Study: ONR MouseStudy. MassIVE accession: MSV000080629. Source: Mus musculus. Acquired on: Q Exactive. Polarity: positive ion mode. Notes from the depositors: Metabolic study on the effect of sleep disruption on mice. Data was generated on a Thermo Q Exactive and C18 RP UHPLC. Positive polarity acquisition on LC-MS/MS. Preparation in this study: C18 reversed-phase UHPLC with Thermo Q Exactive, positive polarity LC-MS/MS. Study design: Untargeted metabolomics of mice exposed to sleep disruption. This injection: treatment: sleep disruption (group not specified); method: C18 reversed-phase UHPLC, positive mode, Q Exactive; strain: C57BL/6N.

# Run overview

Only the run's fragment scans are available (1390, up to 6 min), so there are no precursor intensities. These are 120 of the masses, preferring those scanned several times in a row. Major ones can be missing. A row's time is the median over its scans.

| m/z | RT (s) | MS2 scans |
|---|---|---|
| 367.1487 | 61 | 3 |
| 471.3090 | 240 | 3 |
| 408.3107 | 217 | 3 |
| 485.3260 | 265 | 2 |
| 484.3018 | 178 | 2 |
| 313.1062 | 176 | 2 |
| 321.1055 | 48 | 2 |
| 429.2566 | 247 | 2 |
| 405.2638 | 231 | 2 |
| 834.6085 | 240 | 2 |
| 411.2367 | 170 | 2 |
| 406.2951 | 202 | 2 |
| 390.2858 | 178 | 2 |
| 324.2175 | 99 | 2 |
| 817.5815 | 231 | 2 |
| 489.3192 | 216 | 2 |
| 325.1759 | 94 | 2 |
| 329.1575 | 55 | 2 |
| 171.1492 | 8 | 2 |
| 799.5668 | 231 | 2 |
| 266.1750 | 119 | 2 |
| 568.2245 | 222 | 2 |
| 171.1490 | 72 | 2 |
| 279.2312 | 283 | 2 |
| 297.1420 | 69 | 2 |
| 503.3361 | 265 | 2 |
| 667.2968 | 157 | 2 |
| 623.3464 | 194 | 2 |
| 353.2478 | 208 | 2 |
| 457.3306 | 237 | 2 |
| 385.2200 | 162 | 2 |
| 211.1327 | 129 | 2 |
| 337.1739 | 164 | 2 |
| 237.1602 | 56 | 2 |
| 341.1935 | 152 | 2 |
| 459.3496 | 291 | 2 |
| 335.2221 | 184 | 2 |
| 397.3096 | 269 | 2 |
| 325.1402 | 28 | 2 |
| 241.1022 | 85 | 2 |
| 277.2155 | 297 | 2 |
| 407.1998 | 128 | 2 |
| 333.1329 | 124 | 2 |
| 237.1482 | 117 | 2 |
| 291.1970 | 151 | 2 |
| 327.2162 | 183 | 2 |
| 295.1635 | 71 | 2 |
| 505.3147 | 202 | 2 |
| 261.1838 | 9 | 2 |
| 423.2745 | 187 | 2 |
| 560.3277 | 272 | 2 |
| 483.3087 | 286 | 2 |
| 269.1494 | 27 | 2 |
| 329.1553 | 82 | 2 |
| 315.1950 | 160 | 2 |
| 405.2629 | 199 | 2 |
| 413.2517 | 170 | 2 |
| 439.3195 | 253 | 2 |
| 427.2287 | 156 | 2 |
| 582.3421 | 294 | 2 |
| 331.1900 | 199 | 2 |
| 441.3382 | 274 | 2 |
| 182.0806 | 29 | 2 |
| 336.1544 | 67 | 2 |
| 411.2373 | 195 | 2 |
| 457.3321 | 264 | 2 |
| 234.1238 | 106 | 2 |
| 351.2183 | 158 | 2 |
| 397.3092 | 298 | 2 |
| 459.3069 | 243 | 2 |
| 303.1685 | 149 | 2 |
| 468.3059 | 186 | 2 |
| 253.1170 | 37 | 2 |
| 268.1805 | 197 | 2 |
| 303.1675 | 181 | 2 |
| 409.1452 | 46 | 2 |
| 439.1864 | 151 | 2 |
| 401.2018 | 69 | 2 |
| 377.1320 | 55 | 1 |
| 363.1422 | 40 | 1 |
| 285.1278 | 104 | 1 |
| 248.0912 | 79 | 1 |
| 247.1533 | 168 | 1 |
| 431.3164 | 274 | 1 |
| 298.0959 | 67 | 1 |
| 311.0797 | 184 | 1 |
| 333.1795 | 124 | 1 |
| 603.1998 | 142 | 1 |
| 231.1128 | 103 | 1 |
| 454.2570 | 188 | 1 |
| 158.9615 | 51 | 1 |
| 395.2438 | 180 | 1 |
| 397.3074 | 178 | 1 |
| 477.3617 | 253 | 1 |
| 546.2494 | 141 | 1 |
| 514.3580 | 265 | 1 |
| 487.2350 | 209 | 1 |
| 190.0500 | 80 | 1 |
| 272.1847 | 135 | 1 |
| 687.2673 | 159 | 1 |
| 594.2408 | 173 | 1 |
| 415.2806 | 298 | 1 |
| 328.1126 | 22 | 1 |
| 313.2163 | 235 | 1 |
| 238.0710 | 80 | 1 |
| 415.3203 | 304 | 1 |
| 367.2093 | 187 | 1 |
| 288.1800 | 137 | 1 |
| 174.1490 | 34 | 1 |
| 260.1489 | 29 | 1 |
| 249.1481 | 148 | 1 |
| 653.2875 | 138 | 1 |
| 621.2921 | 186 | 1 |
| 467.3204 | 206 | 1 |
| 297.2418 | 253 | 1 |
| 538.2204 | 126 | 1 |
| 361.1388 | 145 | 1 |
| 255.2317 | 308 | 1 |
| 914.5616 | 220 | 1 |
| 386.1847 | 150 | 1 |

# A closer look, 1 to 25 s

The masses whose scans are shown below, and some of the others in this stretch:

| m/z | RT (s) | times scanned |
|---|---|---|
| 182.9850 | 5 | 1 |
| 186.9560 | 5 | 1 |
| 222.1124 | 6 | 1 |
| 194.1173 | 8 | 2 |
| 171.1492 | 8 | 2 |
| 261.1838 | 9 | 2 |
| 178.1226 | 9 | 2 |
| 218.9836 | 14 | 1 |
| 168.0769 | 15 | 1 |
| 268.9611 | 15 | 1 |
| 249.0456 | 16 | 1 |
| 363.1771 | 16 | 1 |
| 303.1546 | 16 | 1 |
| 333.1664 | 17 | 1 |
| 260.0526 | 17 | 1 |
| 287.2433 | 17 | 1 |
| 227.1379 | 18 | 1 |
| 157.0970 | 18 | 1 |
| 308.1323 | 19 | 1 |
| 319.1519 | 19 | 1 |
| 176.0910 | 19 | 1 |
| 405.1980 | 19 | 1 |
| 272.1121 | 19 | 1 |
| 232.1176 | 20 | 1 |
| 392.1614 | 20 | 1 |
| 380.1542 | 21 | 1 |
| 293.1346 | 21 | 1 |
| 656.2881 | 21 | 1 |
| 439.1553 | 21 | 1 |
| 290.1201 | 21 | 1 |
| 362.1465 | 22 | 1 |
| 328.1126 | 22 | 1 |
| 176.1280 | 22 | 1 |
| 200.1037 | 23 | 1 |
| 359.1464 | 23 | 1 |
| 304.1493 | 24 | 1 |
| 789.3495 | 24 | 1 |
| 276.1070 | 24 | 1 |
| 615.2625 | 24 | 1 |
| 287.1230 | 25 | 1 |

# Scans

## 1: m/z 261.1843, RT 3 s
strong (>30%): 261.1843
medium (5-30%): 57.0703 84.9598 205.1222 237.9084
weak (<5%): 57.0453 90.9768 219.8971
Ion formula probably C17H25O2+. A better scan would help confirm this.

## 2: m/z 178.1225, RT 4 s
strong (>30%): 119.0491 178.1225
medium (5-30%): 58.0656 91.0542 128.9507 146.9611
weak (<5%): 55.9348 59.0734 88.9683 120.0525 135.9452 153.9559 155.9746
[M]+ of C11H16NO; a weak lead is trimethyl(phenacyl)azanium, C[N+](C)(C)CC(=O)c1ccccc1 or something close to it. Confidence 0.51.
Chance of each structure for C11H16NO [M]+:
44% trimethyl(phenacyl)azanium, C[N+](C)(C)CC(=O)c1ccccc1
56% something else
Peak formulas, by exact mass:
58.0656 C3H8N+
91.0542 C7H7+
119.0491 C8H7O+
178.1225 precursor

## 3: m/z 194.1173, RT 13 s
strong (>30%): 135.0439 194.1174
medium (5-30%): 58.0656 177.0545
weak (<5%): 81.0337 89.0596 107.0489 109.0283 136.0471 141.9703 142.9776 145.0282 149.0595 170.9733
[M]+ of C11H16NO2; best candidate, uncertain: (4-carboxyphenyl)methyl-trimethylazanium, C[N+](C)(C)Cc1ccc(C(=O)O)cc1. Confidence 0.54.
Chance of each structure for C11H16NO2 [M]+:
54% (4-carboxyphenyl)methyl-trimethylazanium, C[N+](C)(C)Cc1ccc(C(=O)O)cc1
6% (3-carboxyphenyl)methyl-trimethylazanium, C[N+](C)(C)Cc1cccc(C(=O)O)c1
40% something else
Peak formulas, by exact mass:
58.0656 C3H8N+
81.0337 C5H5O+
107.0489 C7H7O+
109.0283 C6H5O2+
135.0439 C8H7O2+
194.1174 precursor

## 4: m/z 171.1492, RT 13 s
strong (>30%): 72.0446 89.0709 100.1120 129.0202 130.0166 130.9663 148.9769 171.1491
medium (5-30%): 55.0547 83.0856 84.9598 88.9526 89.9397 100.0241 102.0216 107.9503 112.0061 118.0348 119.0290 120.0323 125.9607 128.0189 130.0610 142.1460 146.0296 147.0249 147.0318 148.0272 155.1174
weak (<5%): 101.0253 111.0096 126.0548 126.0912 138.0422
C9H19N2O+; most likely C9H18N2O as [M+H]+. No structure assigned. Some main peaks are unassigned, so the spectrum may be mixed.

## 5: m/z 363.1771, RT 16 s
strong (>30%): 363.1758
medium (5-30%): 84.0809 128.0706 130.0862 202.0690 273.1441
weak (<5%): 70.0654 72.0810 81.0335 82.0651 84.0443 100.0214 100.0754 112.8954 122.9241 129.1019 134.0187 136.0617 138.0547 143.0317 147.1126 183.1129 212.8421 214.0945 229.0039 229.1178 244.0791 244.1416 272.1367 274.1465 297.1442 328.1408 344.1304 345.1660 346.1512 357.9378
Mass differences fit NH3 to 346.1512. Ranked ion formulas (unconfirmed): C16H23N6O4+, score 0.51. If right, neutral C16H22N6O4, [M+H]+. If C16H23N6O4+: fragments: 346.1512 C16H20N5O4+, 345.1660 C16H21N6O3+, 328.1408 C16H18N5O3+, 297.1442 C15H17N6O+, 273.1441 C13H17N6O+, 272.1367 C10H18N5O4+, 229.1178 C10H17N2O4+, 183.1129 C9H15N2O2+, 147.1126 C6H15N2O2+, 138.0547 C7H8NO2+, 136.0617 C5H6N5+, 130.0862 C6H12NO2+, 129.1019 C6H13N2O+, 128.0706 C6H10NO2+, 100.0754 C5H10NO+, 84.0809 C5H10N+, 84.0443 C4H6NO+, 82.0651 C5H8N+, 81.0335 C5H5O+, 72.0810 C4H10N+, 70.0654 C4H8N+. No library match.

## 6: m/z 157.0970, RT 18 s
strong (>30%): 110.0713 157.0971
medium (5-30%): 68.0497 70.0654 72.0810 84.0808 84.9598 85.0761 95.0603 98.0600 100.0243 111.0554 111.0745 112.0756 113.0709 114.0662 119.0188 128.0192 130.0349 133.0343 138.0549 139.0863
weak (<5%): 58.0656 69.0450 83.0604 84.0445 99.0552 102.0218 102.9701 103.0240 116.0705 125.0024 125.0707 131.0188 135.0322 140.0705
The ion is C7H13N2O2+.

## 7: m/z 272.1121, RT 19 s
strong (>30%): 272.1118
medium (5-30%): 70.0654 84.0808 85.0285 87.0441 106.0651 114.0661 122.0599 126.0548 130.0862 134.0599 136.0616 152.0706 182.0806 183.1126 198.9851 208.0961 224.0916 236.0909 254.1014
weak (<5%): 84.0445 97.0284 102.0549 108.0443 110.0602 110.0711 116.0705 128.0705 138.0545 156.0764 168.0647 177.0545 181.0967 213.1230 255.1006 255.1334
The ion is best explained as C12H18NO6+.
Peak formulas, by exact mass:
70.0654 C4H8N+
84.0445 C4H6NO+
84.0808 C5H10N+
85.0285 C4H5O2+
87.0441 C4H7O2+
97.0284 C5H5O2+
102.0549 C4H8NO2+
106.0651 C7H8N+
108.0443 C6H6NO+
110.0602 C6H8NO+
116.0705 C5H10NO2+
122.0599 C7H8NO+
126.0548 C6H8NO2+
128.0705 C6H10NO2+
130.0862 C6H12NO2+
134.0599 C8H8NO+
138.0545 C7H8NO2+
152.0706 C8H10NO2+
168.0647 C8H10NO3+
177.0545 C10H9O3+
182.0806 C9H12NO3+
208.0961 C11H14NO3+
224.0916 C11H14NO4+
236.0909 C12H14NO4+
254.1014 C12H16NO5+
272.1118 precursor

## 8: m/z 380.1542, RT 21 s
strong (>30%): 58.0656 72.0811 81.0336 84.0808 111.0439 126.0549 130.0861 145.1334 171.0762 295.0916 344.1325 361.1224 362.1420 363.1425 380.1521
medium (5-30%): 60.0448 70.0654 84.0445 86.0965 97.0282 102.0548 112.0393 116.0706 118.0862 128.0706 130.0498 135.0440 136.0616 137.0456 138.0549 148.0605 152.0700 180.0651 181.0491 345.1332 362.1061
Mass differences fit 2 H2O to 344.1325. Fragments with one fitting formula: 171.0762 C7H11N2O3+, 130.0498 C5H8NO3+, 118.0862 C5H12NO2+, 116.0706 C5H10NO2+, 112.0393 C5H6NO2+, 102.0548 C4H8NO2+, 86.0965 C5H12N+, 84.0808 C5H10N+, 84.0445 C4H6NO+, 81.0336 C5H5O+, 72.0811 C4H10N+, 70.0654 C4H8N+, 60.0448 C2H6NO+, 58.0656 C3H8N+. Possible markers: 86.0965 (leucine or isoleucine immonium), 84.0808 (lysine or pipecolate immonium), 84.0445 (glutamate or glutamine fragment). Formula: undetermined. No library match.

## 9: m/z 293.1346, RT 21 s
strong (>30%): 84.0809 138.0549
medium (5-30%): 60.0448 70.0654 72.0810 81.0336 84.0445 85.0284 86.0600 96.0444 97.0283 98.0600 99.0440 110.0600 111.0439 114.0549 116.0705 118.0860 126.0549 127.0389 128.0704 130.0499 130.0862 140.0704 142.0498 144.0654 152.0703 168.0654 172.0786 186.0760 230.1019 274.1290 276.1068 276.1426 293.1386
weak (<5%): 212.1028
Ion formula probably C11H21N2O7+. Confidence 0.88.
Chance of each structure for C11H20N2O7 [M+H]+:
21% CC(=O)NC1C(O)OC(CO)C(O)C1OC(C)C(N)=O
3% CC(=O)NC1C(OCC(N)C=O)OC(CO)C(O)C1O
76% something else
Peak formulas, by exact mass:
60.0448 C2H6NO+
70.0654 C4H8N+
72.0810 C4H10N+
81.0336 C5H5O+
84.0445 C4H6NO+
84.0809 C5H10N+
85.0284 C4H5O2+
86.0600 C4H8NO+
96.0444 C5H6NO+
97.0283 C5H5O2+
98.0600 C5H8NO+
99.0440 C5H7O2+
110.0600 C6H8NO+
111.0439 C6H7O2+
114.0549 C5H8NO2+
116.0705 C5H10NO2+
118.0860 C5H12NO2+
126.0549 C6H8NO2+
127.0389 C6H7O3+
128.0704 C6H10NO2+
130.0499 C5H8NO3+
130.0862 C6H12NO2+
138.0549 C7H8NO2+
140.0704 C7H10NO2+
142.0498 C6H8NO3+
144.0654 C6H10NO3+
152.0703 C8H10NO2+
168.0654 C8H10NO3+
186.0760 C8H12NO4+
230.1019 C10H16NO5+
276.1068 C11H18NO7+

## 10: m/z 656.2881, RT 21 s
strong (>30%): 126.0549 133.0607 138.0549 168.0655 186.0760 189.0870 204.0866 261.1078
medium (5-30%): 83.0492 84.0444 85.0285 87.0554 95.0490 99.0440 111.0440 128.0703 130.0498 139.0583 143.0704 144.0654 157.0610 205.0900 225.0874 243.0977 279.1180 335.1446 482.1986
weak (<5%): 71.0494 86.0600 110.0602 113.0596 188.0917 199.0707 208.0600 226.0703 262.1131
Fragments with one fitting formula: 144.0654 C6H10NO3+, 143.0704 C7H11O3+, 130.0498 C5H8NO3+, 87.0554 C3H7N2O+, 85.0285 C4H5O2+, 84.0444 C4H6NO+. Formula: undetermined. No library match.

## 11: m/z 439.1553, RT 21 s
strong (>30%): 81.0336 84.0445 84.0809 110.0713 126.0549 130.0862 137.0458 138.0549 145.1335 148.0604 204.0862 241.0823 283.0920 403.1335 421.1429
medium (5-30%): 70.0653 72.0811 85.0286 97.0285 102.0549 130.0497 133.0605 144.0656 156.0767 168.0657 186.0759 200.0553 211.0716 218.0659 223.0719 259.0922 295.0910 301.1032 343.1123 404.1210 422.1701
Ion formula probably C16H27N2O12+. Confidence 0.53.
Peak formulas, by exact mass:
70.0653 C4H8N+
72.0811 C4H10N+
81.0336 C5H5O+
84.0445 C4H6NO+
84.0809 C5H10N+
85.0286 C4H5O2+
97.0285 C5H5O2+
102.0549 C4H8NO2+
126.0549 C6H8NO2+
130.0497 C5H8NO3+
130.0862 C6H12NO2+
133.0605 C4H9N2O3+
138.0549 C7H8NO2+
144.0656 C6H10NO3+
145.1335 C7H17N2O+
148.0604 C5H10NO4+
168.0657 C8H10NO3+
186.0759 C8H12NO4+
200.0553 C8H10NO5+
204.0862 C8H14NO5+
211.0716 C9H11N2O4+
218.0659 C8H12NO6+
223.0719 C10H11N2O4+
241.0823 C10H13N2O5+
259.0922 C10H15N2O6+
295.0910 C13H15N2O6+
301.1032 C12H17N2O7+
343.1123 C14H19N2O8+
403.1335 C16H23N2O10+
404.1210 C16H22NO11+
421.1429 C16H25N2O11+

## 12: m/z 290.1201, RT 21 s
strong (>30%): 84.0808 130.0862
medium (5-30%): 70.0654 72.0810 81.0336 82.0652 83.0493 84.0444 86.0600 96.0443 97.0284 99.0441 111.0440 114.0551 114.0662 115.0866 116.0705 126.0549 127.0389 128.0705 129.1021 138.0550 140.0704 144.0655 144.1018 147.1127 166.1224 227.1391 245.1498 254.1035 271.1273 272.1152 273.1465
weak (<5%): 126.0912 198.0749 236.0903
Fragments with one fitting formula: 116.0705 C5H10NO2+, 114.0551 C5H8NO2+, 86.0600 C4H8NO+, 84.0808 C5H10N+, 84.0444 C4H6NO+, 83.0493 C5H7O+, 82.0652 C5H8N+, 81.0336 C5H5O+, 72.0810 C4H10N+, 70.0654 C4H8N+. Possible markers: 84.0808 (lysine or pipecolate immonium), 70.0654 (proline immonium). Ranked ion formulas (unconfirmed): C16H20NO2S+, score 0.23; C10H21NNaO7+, score 0.10. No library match.

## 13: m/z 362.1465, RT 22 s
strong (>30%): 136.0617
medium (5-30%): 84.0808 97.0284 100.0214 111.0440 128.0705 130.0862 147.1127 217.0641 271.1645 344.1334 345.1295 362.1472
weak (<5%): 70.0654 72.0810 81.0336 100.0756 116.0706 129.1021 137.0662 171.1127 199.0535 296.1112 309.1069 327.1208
Fragments with one fitting formula: 147.1127 C6H15N2O2+, 84.0808 C5H10N+. Possible markers: 84.0808 (lysine or pipecolate immonium). Ranked ion formulas (unconfirmed): C16H20N5O5+, score 0.19. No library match.

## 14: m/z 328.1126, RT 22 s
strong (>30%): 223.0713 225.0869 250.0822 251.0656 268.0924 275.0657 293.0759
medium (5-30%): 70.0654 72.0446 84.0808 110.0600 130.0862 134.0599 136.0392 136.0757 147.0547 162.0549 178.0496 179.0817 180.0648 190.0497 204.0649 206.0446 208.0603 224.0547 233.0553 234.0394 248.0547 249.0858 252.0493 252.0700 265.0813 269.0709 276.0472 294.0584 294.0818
Likely metal adduct ion. Confidence 0.56.

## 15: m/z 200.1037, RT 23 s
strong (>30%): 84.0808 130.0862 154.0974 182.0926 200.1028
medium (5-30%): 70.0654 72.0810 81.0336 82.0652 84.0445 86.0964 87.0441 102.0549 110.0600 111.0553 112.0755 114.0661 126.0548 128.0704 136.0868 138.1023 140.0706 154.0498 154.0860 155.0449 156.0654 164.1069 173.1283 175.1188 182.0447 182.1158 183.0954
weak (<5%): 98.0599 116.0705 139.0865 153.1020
C8H14N3O3+; most likely C8H13N3O3 as [M+H]+. No structure assigned. Confidence 0.73.
Peak formulas, by exact mass:
70.0654 C4H8N+
72.0810 C4H10N+
81.0336 C5H5O+
82.0652 C5H8N+
84.0445 C4H6NO+
84.0808 C5H10N+
86.0964 C5H12N+
87.0441 C4H7O2+
98.0599 C5H8NO+
102.0549 C4H8NO2+
110.0600 C6H8NO+
111.0553 C5H7N2O+
112.0755 C6H10NO+
114.0661 C4H8N3O+
116.0705 C5H10NO2+
126.0548 C6H8NO2+
128.0704 C6H10NO2+
130.0862 C6H12NO2+
136.0868 C7H10N3+
138.1023 C7H12N3+
139.0865 C7H11N2O+
140.0706 C7H10NO2+
154.0498 C7H8NO3+
154.0974 C7H12N3O+
155.0449 C6H7N2O3+
156.0654 C7H10NO3+
182.0926 C8H12N3O2+
200.1028 precursor

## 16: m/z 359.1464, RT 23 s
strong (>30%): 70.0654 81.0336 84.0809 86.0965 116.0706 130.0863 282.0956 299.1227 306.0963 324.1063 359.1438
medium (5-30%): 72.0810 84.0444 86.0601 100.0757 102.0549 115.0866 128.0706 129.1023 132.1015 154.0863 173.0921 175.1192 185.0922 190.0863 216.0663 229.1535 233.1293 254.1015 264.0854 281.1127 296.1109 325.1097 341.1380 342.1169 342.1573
Fragments with one fitting formula: 116.0706 C5H10NO2+, 115.0866 C5H11N2O+, 102.0549 C4H8NO2+, 86.0965 C5H12N+, 86.0601 C4H8NO+, 84.0809 C5H10N+, 84.0444 C4H6NO+, 81.0336 C5H5O+, 72.0810 C4H10N+, 70.0654 C4H8N+. Possible markers: 86.0965 (leucine or isoleucine immonium), 84.0809 (lysine or pipecolate immonium), 84.0444 (glutamate or glutamine fragment). Ranked ion formulas (unconfirmed): C15H23N2O8+, score 0.29. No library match.

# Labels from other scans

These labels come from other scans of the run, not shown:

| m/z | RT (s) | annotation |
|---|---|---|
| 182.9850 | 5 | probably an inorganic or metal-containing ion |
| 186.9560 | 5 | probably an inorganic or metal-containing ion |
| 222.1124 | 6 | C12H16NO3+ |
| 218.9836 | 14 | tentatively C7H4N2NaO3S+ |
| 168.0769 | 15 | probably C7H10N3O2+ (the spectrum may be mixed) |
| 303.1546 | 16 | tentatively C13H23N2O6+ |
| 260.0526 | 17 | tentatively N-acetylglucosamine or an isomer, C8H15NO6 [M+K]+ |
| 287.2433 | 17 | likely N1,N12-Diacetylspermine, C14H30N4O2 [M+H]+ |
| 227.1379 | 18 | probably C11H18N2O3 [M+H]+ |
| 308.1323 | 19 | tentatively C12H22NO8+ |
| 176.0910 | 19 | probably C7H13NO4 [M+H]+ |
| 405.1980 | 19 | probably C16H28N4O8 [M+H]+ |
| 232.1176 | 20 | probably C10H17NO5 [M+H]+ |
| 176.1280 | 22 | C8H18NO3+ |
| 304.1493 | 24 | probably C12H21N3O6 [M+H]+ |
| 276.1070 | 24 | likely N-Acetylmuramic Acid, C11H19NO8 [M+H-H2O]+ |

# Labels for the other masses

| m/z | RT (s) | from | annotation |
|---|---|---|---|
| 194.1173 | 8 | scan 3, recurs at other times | tentatively (4-carboxyphenyl)methyl-trimethylazanium, C11H16NO2 [M]+, usually a lab contaminant (perhaps background, or a peak's tail) |
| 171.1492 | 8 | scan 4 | probably C9H18N2O [M+H]+ (the spectrum may be mixed) |
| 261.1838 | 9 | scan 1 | tentatively C17H25O2+ |
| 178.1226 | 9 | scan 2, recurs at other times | tentatively trimethyl(phenacyl)azanium or an isomer, C11H16NO [M]+ (perhaps background, or a peak's tail) |
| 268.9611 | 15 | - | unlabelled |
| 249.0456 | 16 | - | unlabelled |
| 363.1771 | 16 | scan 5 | unlabelled |
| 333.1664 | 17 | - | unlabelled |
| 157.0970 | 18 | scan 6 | probably C7H13N2O2+ |
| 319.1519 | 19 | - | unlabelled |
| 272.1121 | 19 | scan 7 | C12H18NO6+ |
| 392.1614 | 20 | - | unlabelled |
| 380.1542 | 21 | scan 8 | unlabelled |
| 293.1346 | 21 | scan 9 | tentatively C11H21N2O7+ |
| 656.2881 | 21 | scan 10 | unlabelled |
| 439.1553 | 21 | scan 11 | tentatively C16H27N2O12+ |
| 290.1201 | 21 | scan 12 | unlabelled |
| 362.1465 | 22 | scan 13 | unlabelled |
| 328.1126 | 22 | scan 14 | probably a metal adduct ion |
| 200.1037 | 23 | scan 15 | probably C8H13N3O3 [M+H]+ |
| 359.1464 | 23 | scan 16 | unlabelled |
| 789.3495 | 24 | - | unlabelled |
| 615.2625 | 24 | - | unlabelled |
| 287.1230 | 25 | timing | probably [M+H-NH3]+ of the molecule that gives 304.1493 (C12H21N3O6) |

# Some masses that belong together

- At 24 s, 2 masses probably come from one molecule, C12H21N3O6: 304.1493 [M+H]+ and 287.1230 [M+H-NH3]+.